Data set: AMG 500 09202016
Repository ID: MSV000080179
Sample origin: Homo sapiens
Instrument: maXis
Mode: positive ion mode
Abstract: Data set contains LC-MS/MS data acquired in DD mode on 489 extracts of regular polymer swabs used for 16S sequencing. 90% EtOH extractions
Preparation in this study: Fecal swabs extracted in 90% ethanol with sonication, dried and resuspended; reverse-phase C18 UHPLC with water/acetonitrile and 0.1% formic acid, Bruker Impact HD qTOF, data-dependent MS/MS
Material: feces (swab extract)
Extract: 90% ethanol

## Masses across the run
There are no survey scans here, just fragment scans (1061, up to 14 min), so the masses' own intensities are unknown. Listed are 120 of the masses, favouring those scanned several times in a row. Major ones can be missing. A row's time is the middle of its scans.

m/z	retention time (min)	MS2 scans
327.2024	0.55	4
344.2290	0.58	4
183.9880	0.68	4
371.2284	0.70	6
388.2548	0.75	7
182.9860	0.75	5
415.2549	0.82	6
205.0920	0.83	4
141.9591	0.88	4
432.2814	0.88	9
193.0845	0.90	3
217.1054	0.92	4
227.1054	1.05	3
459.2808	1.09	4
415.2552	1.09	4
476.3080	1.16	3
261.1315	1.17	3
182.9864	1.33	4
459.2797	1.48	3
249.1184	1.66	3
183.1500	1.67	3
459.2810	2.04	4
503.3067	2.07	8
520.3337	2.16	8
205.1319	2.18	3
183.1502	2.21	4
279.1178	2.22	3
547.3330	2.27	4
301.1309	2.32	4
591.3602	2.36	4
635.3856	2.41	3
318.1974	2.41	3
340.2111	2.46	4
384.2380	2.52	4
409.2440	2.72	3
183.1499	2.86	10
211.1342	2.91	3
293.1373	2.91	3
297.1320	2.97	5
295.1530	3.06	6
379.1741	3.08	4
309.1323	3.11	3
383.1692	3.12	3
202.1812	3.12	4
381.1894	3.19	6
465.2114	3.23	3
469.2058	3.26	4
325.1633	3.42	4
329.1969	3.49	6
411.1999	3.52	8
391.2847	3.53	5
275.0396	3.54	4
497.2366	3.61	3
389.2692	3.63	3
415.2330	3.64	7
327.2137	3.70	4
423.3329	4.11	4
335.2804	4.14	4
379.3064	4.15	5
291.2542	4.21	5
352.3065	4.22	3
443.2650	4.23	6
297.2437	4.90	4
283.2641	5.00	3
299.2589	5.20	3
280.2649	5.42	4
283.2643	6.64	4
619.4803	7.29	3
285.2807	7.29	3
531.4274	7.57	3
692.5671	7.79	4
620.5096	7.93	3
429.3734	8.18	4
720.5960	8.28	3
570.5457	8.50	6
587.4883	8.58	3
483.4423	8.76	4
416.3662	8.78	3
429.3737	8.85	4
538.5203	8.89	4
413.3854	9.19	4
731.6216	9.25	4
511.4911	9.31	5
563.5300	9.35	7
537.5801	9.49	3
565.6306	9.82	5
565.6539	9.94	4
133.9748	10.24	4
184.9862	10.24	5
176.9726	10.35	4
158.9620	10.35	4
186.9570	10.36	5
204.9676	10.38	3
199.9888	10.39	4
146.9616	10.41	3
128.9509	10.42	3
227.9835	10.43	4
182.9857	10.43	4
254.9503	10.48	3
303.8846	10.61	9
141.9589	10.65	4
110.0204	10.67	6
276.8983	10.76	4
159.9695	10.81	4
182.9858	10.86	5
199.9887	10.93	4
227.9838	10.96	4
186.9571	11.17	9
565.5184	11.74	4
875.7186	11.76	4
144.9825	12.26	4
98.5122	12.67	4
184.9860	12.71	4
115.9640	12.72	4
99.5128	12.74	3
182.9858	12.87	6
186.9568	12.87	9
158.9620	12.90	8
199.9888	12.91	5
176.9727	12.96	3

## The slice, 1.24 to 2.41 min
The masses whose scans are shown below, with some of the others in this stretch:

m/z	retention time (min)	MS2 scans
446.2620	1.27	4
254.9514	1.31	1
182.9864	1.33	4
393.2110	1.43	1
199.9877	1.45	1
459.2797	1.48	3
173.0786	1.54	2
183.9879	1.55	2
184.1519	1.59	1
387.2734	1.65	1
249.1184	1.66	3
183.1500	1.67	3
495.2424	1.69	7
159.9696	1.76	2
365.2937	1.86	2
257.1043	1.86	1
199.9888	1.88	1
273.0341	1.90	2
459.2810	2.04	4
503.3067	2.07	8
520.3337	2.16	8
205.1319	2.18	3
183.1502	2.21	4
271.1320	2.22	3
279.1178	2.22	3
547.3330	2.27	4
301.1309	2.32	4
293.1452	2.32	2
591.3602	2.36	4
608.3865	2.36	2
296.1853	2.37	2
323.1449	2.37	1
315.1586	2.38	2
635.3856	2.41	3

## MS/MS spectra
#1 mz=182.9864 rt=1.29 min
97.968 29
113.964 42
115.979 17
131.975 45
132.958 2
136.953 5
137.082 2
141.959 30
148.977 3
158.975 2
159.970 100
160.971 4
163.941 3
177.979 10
Likely inorganic or metal-containing ion.

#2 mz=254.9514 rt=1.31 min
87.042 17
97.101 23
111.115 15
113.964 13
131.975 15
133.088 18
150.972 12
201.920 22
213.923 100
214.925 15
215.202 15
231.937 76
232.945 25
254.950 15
No formula scored well. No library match.

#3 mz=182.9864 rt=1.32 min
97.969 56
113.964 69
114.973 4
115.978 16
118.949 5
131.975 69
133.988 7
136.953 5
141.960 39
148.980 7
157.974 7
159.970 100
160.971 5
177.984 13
Likely inorganic or metal-containing ion.

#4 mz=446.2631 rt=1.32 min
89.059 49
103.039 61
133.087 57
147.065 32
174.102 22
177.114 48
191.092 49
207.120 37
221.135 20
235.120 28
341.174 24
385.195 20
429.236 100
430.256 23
Losses from the precursor: NH3 to 429.236. Small ions: 103.039 C4H7O3+. Candidate ion formulas, none certain: C22H37N3NaO5+, score 0.18. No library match.

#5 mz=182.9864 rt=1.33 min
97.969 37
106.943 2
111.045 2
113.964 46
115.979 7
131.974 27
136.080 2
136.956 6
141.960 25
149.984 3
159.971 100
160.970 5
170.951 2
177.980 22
Likely inorganic or metal-containing ion.

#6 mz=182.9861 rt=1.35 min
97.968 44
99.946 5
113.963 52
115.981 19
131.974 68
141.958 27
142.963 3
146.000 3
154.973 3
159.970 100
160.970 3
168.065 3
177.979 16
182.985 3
Likely inorganic or metal-containing ion.

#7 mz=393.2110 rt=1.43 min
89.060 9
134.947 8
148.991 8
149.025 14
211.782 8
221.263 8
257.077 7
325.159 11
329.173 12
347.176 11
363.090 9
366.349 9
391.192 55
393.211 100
Ion formula probably C16H34NaO9+. Another ion of the same compound would help confirm this.

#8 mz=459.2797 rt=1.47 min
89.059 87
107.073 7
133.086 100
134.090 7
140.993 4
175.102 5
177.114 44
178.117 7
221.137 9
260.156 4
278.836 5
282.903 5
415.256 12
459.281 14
[M+H]+ of C20H42O11, probably decaethylene glycol, OCCOCCOCCOCCOCCOCCOCCOCCOCCOCCO. Likely class: Organooxygen compounds. A better scan would help confirm this.
Structure candidates for C20H42O11 [M+H]+, most likely first:
- decaethylene glycol, OCCOCCOCCOCCOCCOCCOCCOCCOCCOCCO, p=0.79
- something else, p=0.21
Annotated peaks:
- m/z 89.059 C4H9O2+ (piece *CCOCCO)
- m/z 133.086 C6H13O3+ (piece *CCOCCOCCO)
- m/z 221.137 C10H21O5+ (piece *CCOCCOCCOCCOCCO)
- m/z 415.256 C18H39O10+ (loss of C2H4O)
- m/z 459.281 precursor

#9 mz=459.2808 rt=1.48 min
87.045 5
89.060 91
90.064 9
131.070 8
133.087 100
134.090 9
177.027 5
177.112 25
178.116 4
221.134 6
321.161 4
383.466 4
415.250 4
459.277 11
[M+H]+ of C20H42O11, probably decaethylene glycol, OCCOCCOCCOCCOCCOCCOCCOCCOCCOCCO. Likely class: Organooxygen compounds.
Structure candidates for C20H42O11 [M+H]+, most likely first:
- decaethylene glycol, OCCOCCOCCOCCOCCOCCOCCOCCOCCOCCO, p=0.87
- something else, p=0.13
Annotated peaks:
- m/z 87.045 C4H7O2+
- m/z 89.060 C4H9O2+ (piece *CCOCCO)
- m/z 131.070 C6H11O3+
- m/z 133.087 C6H13O3+ (piece *CCOCCOCCO)
- m/z 177.112 C8H17O4+ (piece *CCOCCOCCOCCO)

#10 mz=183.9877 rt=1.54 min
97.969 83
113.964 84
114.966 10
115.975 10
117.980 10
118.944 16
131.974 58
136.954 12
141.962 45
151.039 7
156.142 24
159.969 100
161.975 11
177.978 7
Likely inorganic or metal-containing ion.

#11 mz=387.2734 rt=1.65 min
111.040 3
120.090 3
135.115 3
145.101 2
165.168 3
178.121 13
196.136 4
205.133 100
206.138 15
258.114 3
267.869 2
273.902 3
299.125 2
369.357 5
Ion formula probably C20H36N4NaO2+.
Annotated peaks:
- m/z 178.121 C9H17NNaO+

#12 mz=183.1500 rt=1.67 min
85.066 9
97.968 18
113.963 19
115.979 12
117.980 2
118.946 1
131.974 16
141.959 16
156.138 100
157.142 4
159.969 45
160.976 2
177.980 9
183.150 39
Ion C10H19N2O+, likely [M+H]+ of C10H18N2O; structure open.

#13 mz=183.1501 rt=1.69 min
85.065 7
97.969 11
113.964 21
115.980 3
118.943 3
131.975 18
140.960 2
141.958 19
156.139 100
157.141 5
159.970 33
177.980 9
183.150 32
Ion C10H19N2O+, likely [M+H]+ of C10H18N2O; structure open.

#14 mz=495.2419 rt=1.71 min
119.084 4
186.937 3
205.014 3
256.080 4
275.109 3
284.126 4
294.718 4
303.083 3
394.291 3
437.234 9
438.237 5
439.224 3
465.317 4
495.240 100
Ion formula probably C20H40NaO12+. A better scan would help confirm this.

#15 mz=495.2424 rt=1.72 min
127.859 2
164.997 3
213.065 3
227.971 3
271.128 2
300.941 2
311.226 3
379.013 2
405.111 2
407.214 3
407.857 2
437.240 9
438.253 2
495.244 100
Ion formula probably C20H40NaO12+. A better scan would help confirm this.

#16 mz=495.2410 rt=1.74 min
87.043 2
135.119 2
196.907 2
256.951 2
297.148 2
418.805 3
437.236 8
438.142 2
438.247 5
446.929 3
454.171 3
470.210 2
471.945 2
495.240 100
Ion formula probably C20H40NaO12+. A better scan would help confirm this.

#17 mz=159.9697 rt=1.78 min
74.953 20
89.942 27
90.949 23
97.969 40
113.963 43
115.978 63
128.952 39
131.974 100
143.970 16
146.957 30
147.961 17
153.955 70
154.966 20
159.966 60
Likely inorganic or metal-containing ion.

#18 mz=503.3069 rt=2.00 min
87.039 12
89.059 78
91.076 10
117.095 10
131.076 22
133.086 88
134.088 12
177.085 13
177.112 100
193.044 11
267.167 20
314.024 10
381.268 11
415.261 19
[M+H]+ of C22H46O12, probably undecaethylene glycol, OCCOCCOCCOCCOCCOCCOCCOCCOCCOCCOCCO.

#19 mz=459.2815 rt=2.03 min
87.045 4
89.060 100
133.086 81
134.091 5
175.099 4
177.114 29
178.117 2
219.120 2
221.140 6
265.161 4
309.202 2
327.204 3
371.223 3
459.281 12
[M+H]+ of C20H42O11, probably decaethylene glycol, OCCOCCOCCOCCOCCOCCOCCOCCOCCOCCO. A better scan would help confirm this.
Structure candidates for C20H42O11 [M+H]+, most likely first:
- decaethylene glycol, OCCOCCOCCOCCOCCOCCOCCOCCOCCOCCO, p=0.74
- something else, p=0.26
Annotated peaks:
- m/z 89.060 C4H9O2+ (piece *CCOCCO)
- m/z 133.086 C6H13O3+ (piece *CCOCCOCCO)
- m/z 221.140 C10H21O5+ (piece *CCOCCOCCOCCOCCO)
- m/z 459.281 precursor

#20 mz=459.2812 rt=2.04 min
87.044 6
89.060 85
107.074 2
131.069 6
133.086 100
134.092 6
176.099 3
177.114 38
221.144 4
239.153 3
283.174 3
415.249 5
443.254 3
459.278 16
[M+H]+ of C20H42O11, probably decaethylene glycol, OCCOCCOCCOCCOCCOCCOCCOCCOCCOCCO. A better scan would help confirm this.
Structure candidates for C20H42O11 [M+H]+, most likely first:
- decaethylene glycol, OCCOCCOCCOCCOCCOCCOCCOCCOCCOCCO, p=0.74
- something else, p=0.26
Annotated peaks:
- m/z 87.044 C4H7O2+
- m/z 89.060 C4H9O2+ (piece *CCOCCO)
- m/z 133.086 C6H13O3+ (piece *CCOCCOCCO)
- m/z 459.278 precursor

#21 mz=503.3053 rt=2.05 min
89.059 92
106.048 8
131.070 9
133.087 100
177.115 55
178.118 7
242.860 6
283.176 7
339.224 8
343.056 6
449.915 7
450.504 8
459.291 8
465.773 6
[M+H]+ of C22H46O12, probably undecaethylene glycol, OCCOCCOCCOCCOCCOCCOCCOCCOCCOCCOCCO. Likely class: Organooxygen compounds.
Structure candidates for C22H46O12 [M+H]+, most likely first:
- undecaethylene glycol, OCCOCCOCCOCCOCCOCCOCCOCCOCCOCCOCCO, p=0.83
- something else, p=0.17
Annotated peaks:
- m/z 89.059 C4H9O2+ (piece *CCOCCO)
- m/z 131.070 C6H11O3+
- m/z 133.087 C6H13O3+ (piece *CCOCCOCCO)
- m/z 283.176 C12H27O7+ (piece *OCCOCCOCCOCCOCCOCCO)

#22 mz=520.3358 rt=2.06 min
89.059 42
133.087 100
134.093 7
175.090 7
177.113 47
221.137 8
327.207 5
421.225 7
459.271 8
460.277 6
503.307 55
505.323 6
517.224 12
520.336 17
[M+NH4]+ of C22H46O12, probably undecaethylene glycol, OCCOCCOCCOCCOCCOCCOCCOCCOCCOCCOCCO. Likely class: Organooxygen compounds.
Structure candidates for C22H46O12 [M+NH4]+, most likely first:
- undecaethylene glycol, OCCOCCOCCOCCOCCOCCOCCOCCOCCOCCOCCO, p=0.89
- something else, p=0.11
Annotated peaks:
- m/z 89.059 C4H9O2+ (piece *CCOCCO)
- m/z 133.087 C6H13O3+ (piece *CCOCCOCCO)
- m/z 177.113 C8H17O4+ (piece *CCOCCOCCOCCO)
- m/z 221.137 C10H21O5+ (piece *CCOCCOCCOCCOCCO)
- m/z 460.277 C19H42NO11+ (loss of C3H8O)
- m/z 503.307 C22H47O12+ (loss of NH3)
- m/z 520.336 precursor

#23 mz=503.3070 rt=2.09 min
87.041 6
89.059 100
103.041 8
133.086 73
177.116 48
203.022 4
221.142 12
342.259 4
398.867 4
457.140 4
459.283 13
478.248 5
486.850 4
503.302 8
[M+H]+ of C22H46O12, probably undecaethylene glycol, OCCOCCOCCOCCOCCOCCOCCOCCOCCOCCOCCO. Likely class: Organooxygen compounds. A better scan would help confirm this.
Structure candidates for C22H46O12 [M+H]+, most likely first:
- undecaethylene glycol, OCCOCCOCCOCCOCCOCCOCCOCCOCCOCCOCCO, p=0.79
- something else, p=0.21
Annotated peaks:
- m/z 89.059 C4H9O2+ (piece *CCOCCO)
- m/z 133.086 C6H13O3+ (piece *CCOCCOCCO)
- m/z 459.283 C20H43O11+ (loss of C2H4O)
- m/z 503.302 precursor

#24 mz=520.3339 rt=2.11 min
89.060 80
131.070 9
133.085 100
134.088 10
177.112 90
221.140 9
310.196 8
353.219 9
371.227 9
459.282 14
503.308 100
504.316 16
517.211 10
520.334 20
[M+NH4]+ of C22H46O12, probably undecaethylene glycol, OCCOCCOCCOCCOCCOCCOCCOCCOCCOCCOCCO. Likely class: Organooxygen compounds.
Structure candidates for C22H46O12 [M+NH4]+, most likely first:
- undecaethylene glycol, OCCOCCOCCOCCOCCOCCOCCOCCOCCOCCOCCO, p=0.83
- something else, p=0.17
Annotated peaks:
- m/z 89.060 C4H9O2+ (piece *CCOCCO)
- m/z 131.070 C6H11O3+
- m/z 133.085 C6H13O3+ (piece *CCOCCOCCO)
- m/z 177.112 C8H17O4+ (piece *CCOCCOCCOCCO)
- m/z 221.140 C10H21O5+ (piece *CCOCCOCCOCCOCCO)
- m/z 371.227 C16H35O9+ (piece *OCCOCCOCCOCCOCCOCCOCCOCCO)
- m/z 459.282 C20H43O11+ (piece *OCCOCCOCCOCCOCCOCCOCCOCCOCCOCCO)
- m/z 503.308 C22H47O12+ (loss of NH3)
- m/z 520.334 precursor

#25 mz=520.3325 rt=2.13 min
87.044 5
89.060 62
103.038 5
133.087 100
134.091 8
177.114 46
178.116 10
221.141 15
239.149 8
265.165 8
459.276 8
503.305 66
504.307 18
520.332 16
Ion formula C22H50NO12+; adduct and structure open. A better scan would help confirm this.

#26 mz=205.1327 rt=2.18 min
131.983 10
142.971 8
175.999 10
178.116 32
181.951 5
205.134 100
Ion formula probably C12H17N2O+. A better scan would help confirm this.

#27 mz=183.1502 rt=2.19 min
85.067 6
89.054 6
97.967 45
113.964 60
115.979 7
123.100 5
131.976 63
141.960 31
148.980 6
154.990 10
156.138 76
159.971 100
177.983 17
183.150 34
Ion C10H19N2O+, likely [M+H]+ of C10H18N2O; structure open. Some main peaks are unassigned, so the spectrum may be mixed.

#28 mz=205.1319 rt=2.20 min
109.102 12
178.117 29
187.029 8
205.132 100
Appears at about the same time as scan 27, and together they fit one molecule, C10H18N2O, as [M+H]+ there and [M+Na]+ here. The ion is then C10H18N2NaO+.

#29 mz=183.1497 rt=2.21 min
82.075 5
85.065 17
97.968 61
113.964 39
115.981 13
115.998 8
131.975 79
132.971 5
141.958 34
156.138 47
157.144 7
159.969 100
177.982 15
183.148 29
Ion C10H19N2O+, likely [M+H]+ of C10H18N2O; structure open. Some main peaks are unassigned, so the spectrum may be mixed.

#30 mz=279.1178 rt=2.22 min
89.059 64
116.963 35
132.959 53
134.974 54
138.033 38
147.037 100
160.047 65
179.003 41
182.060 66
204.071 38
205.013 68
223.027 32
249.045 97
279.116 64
Small ions: 89.059 C4H9O2+. No formula scored well. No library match.

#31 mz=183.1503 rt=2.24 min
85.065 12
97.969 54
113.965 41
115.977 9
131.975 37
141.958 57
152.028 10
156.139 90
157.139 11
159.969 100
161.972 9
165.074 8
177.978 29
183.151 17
Ion C10H19N2O+, likely [M+H]+ of C10H18N2O; structure open. Some main peaks are unassigned, so the spectrum may be mixed.

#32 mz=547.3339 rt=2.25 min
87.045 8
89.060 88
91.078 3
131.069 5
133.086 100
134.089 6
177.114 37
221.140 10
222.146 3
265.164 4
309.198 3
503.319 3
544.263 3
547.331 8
Tentatively dodecaethylene glycol, OCCOCCOCCOCCOCCOCCOCCOCCOCCOCCOCCOCCO (C24H50O13, [M+H]+). Likely class: Organooxygen compounds.
Structure candidates for C24H50O13 [M+H]+, most likely first:
- dodecaethylene glycol, OCCOCCOCCOCCOCCOCCOCCOCCOCCOCCOCCOCCO, p=0.69
- something else, p=0.31
Annotated peaks:
- m/z 87.045 C4H7O2+
- m/z 89.060 C4H9O2+
- m/z 133.086 C6H13O3+
- m/z 221.140 C10H21O5+
- m/z 265.164 C12H25O6+
- m/z 547.331 precursor

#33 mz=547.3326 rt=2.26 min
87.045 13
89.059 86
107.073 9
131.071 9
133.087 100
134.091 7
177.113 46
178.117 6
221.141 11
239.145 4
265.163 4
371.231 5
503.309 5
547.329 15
Tentatively dodecaethylene glycol, OCCOCCOCCOCCOCCOCCOCCOCCOCCOCCOCCOCCO (C24H50O13, [M+H]+). Likely class: Organooxygen compounds.
Structure candidates for C24H50O13 [M+H]+, most likely first:
- dodecaethylene glycol, OCCOCCOCCOCCOCCOCCOCCOCCOCCOCCOCCOCCO, p=0.69
- something else, p=0.31
Annotated peaks:
- m/z 89.059 C4H9O2+
- m/z 131.071 C6H11O3+
- m/z 133.087 C6H13O3+
- m/z 177.113 C8H17O4+
- m/z 503.309 C22H47O12+ (loss of C2H4O)
- m/z 547.329 precursor

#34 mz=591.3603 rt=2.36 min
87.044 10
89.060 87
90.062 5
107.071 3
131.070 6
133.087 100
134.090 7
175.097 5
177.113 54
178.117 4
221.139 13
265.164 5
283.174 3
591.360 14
[M+H]+ of HO-PEG13-OH (C26H54O14); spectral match. OCCOCCOCCOCCOCCOCCOCCOCCOCCOCCOCCOCCOCCO.
Annotated peaks:
- m/z 87.044 C4H7O2+
- m/z 89.060 C4H9O2+ (piece *CCOCCO)
- m/z 131.070 C6H11O3+
- m/z 133.087 C6H13O3+ (piece *CCOCCOCCO)
- m/z 175.097 C8H15O4+
- m/z 177.113 C8H17O4+ (piece *CCOCCOCCOCCO)
- m/z 221.139 C10H21O5+ (piece *CCOCCOCCOCCOCCO)
- m/z 265.164 C12H25O6+ (piece *CCOCCOCCOCCOCCOCCO)
- m/z 591.360 precursor

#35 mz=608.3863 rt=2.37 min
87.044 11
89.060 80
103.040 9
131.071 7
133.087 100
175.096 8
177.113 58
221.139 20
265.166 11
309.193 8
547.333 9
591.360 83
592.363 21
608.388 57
Elutes with scan 34, and the two masses fit one molecule, C26H54O14, as [M+H]+ there and [M+NH4]+ here. [M+NH4]+ of C26H54O14, probably HO-PEG13-OH, OCCOCCOCCOCCOCCOCCOCCOCCOCCOCCOCCOCCOCCO. Likely class: Organooxygen compounds.
Structure candidates for C26H54O14 [M+NH4]+, most likely first:
- HO-PEG13-OH, OCCOCCOCCOCCOCCOCCOCCOCCOCCOCCOCCOCCOCCO, p=0.86
- something else, p=0.14
Annotated peaks:
- m/z 87.044 C4H7O2+
- m/z 89.060 C4H9O2+ (piece *CCOCCO)
- m/z 103.040 C4H7O3+
- m/z 131.071 C6H11O3+
- m/z 133.087 C6H13O3+ (piece *CCOCCOCCO)
- m/z 175.096 C8H15O4+
- m/z 177.113 C8H17O4+ (piece *CCOCCOCCOCCO)
- m/z 221.139 C10H21O5+ (piece *CCOCCOCCOCCOCCO)
- m/z 265.166 C12H25O6+ (piece *CCOCCOCCOCCOCCOCCO)
- m/z 547.333 C24H51O13+ (piece *OCCOCCOCCOCCOCCOCCOCCOCCOCCOCCOCCOCCO)
- m/z 591.360 C26H55O14+ (loss of NH3)
- m/z 608.388 precursor

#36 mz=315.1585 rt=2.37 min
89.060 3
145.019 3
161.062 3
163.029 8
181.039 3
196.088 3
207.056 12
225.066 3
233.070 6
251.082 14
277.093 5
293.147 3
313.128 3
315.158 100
Small ions: 89.060 C4H9O2+. No formula scored well. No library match.

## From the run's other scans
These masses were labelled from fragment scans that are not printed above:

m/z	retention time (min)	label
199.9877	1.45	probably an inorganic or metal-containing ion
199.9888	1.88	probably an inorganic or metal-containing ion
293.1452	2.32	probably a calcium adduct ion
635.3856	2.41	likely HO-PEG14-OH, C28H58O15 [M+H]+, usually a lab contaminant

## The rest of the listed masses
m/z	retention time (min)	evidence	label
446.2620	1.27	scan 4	unknown
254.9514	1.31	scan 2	unknown
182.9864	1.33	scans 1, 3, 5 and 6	probably an inorganic or metal-containing ion
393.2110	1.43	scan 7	tentatively C16H34NaO9+
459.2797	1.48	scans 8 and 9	likely decaethylene glycol, C20H42O11 [M+H]+, usually a lab contaminant
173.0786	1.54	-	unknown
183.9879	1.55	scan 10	probably an inorganic or metal-containing ion
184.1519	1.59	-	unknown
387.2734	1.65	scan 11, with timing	probably [2M+Na]+ of the molecule that gives 183.1500 (C10H18N2O)
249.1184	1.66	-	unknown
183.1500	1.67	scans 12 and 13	probably C10H18N2O [M+H]+
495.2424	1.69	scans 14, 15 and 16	tentatively C20H40NaO12+
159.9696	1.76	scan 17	probably an inorganic or metal-containing ion
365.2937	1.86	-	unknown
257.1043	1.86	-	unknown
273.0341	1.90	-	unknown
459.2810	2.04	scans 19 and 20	likely decaethylene glycol, C20H42O11 [M+H]+, usually a lab contaminant
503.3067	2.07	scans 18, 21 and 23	likely undecaethylene glycol, C22H46O12 [M+H]+, usually a lab contaminant
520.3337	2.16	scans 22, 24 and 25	likely undecaethylene glycol, C22H46O12 [M+NH4]+, usually a lab contaminant
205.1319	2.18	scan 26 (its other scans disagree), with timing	tentatively C12H17N2O+, though it may just be [M+Na]+ of the molecule that gives 183.1502 (C10H18N2O)
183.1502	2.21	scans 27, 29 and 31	probably C10H18N2O [M+H]+ (the spectrum may be mixed)
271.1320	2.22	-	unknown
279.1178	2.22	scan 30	unknown
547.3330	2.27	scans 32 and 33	tentatively dodecaethylene glycol, C24H50O13 [M+H]+, usually a lab contaminant
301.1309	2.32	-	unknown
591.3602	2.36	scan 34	putatively HO-PEG13-OH, C26H54O14 [M+H]+, usually a lab contaminant
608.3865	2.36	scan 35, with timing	probably [M+NH4]+ of the molecule that gives 591.3602 (putatively HO-PEG13-OH), usually a lab contaminant
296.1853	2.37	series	likely a PEG-type polymer or detergent, one of a series 44.026 Da apart in neutral mass
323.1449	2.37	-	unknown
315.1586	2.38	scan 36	unknown

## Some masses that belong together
- At 1.67 min, 2 masses probably come from one molecule, C10H18N2O: 183.1500 [M+H]+ and 387.2734 [2M+Na]+.
- At 2.36 min, 2 masses probably come from one molecule, putatively HO-PEG13-OH (C26H54O14), usually a lab contaminant: 591.3602 [M+H]+ and 608.3865 [M+NH4]+.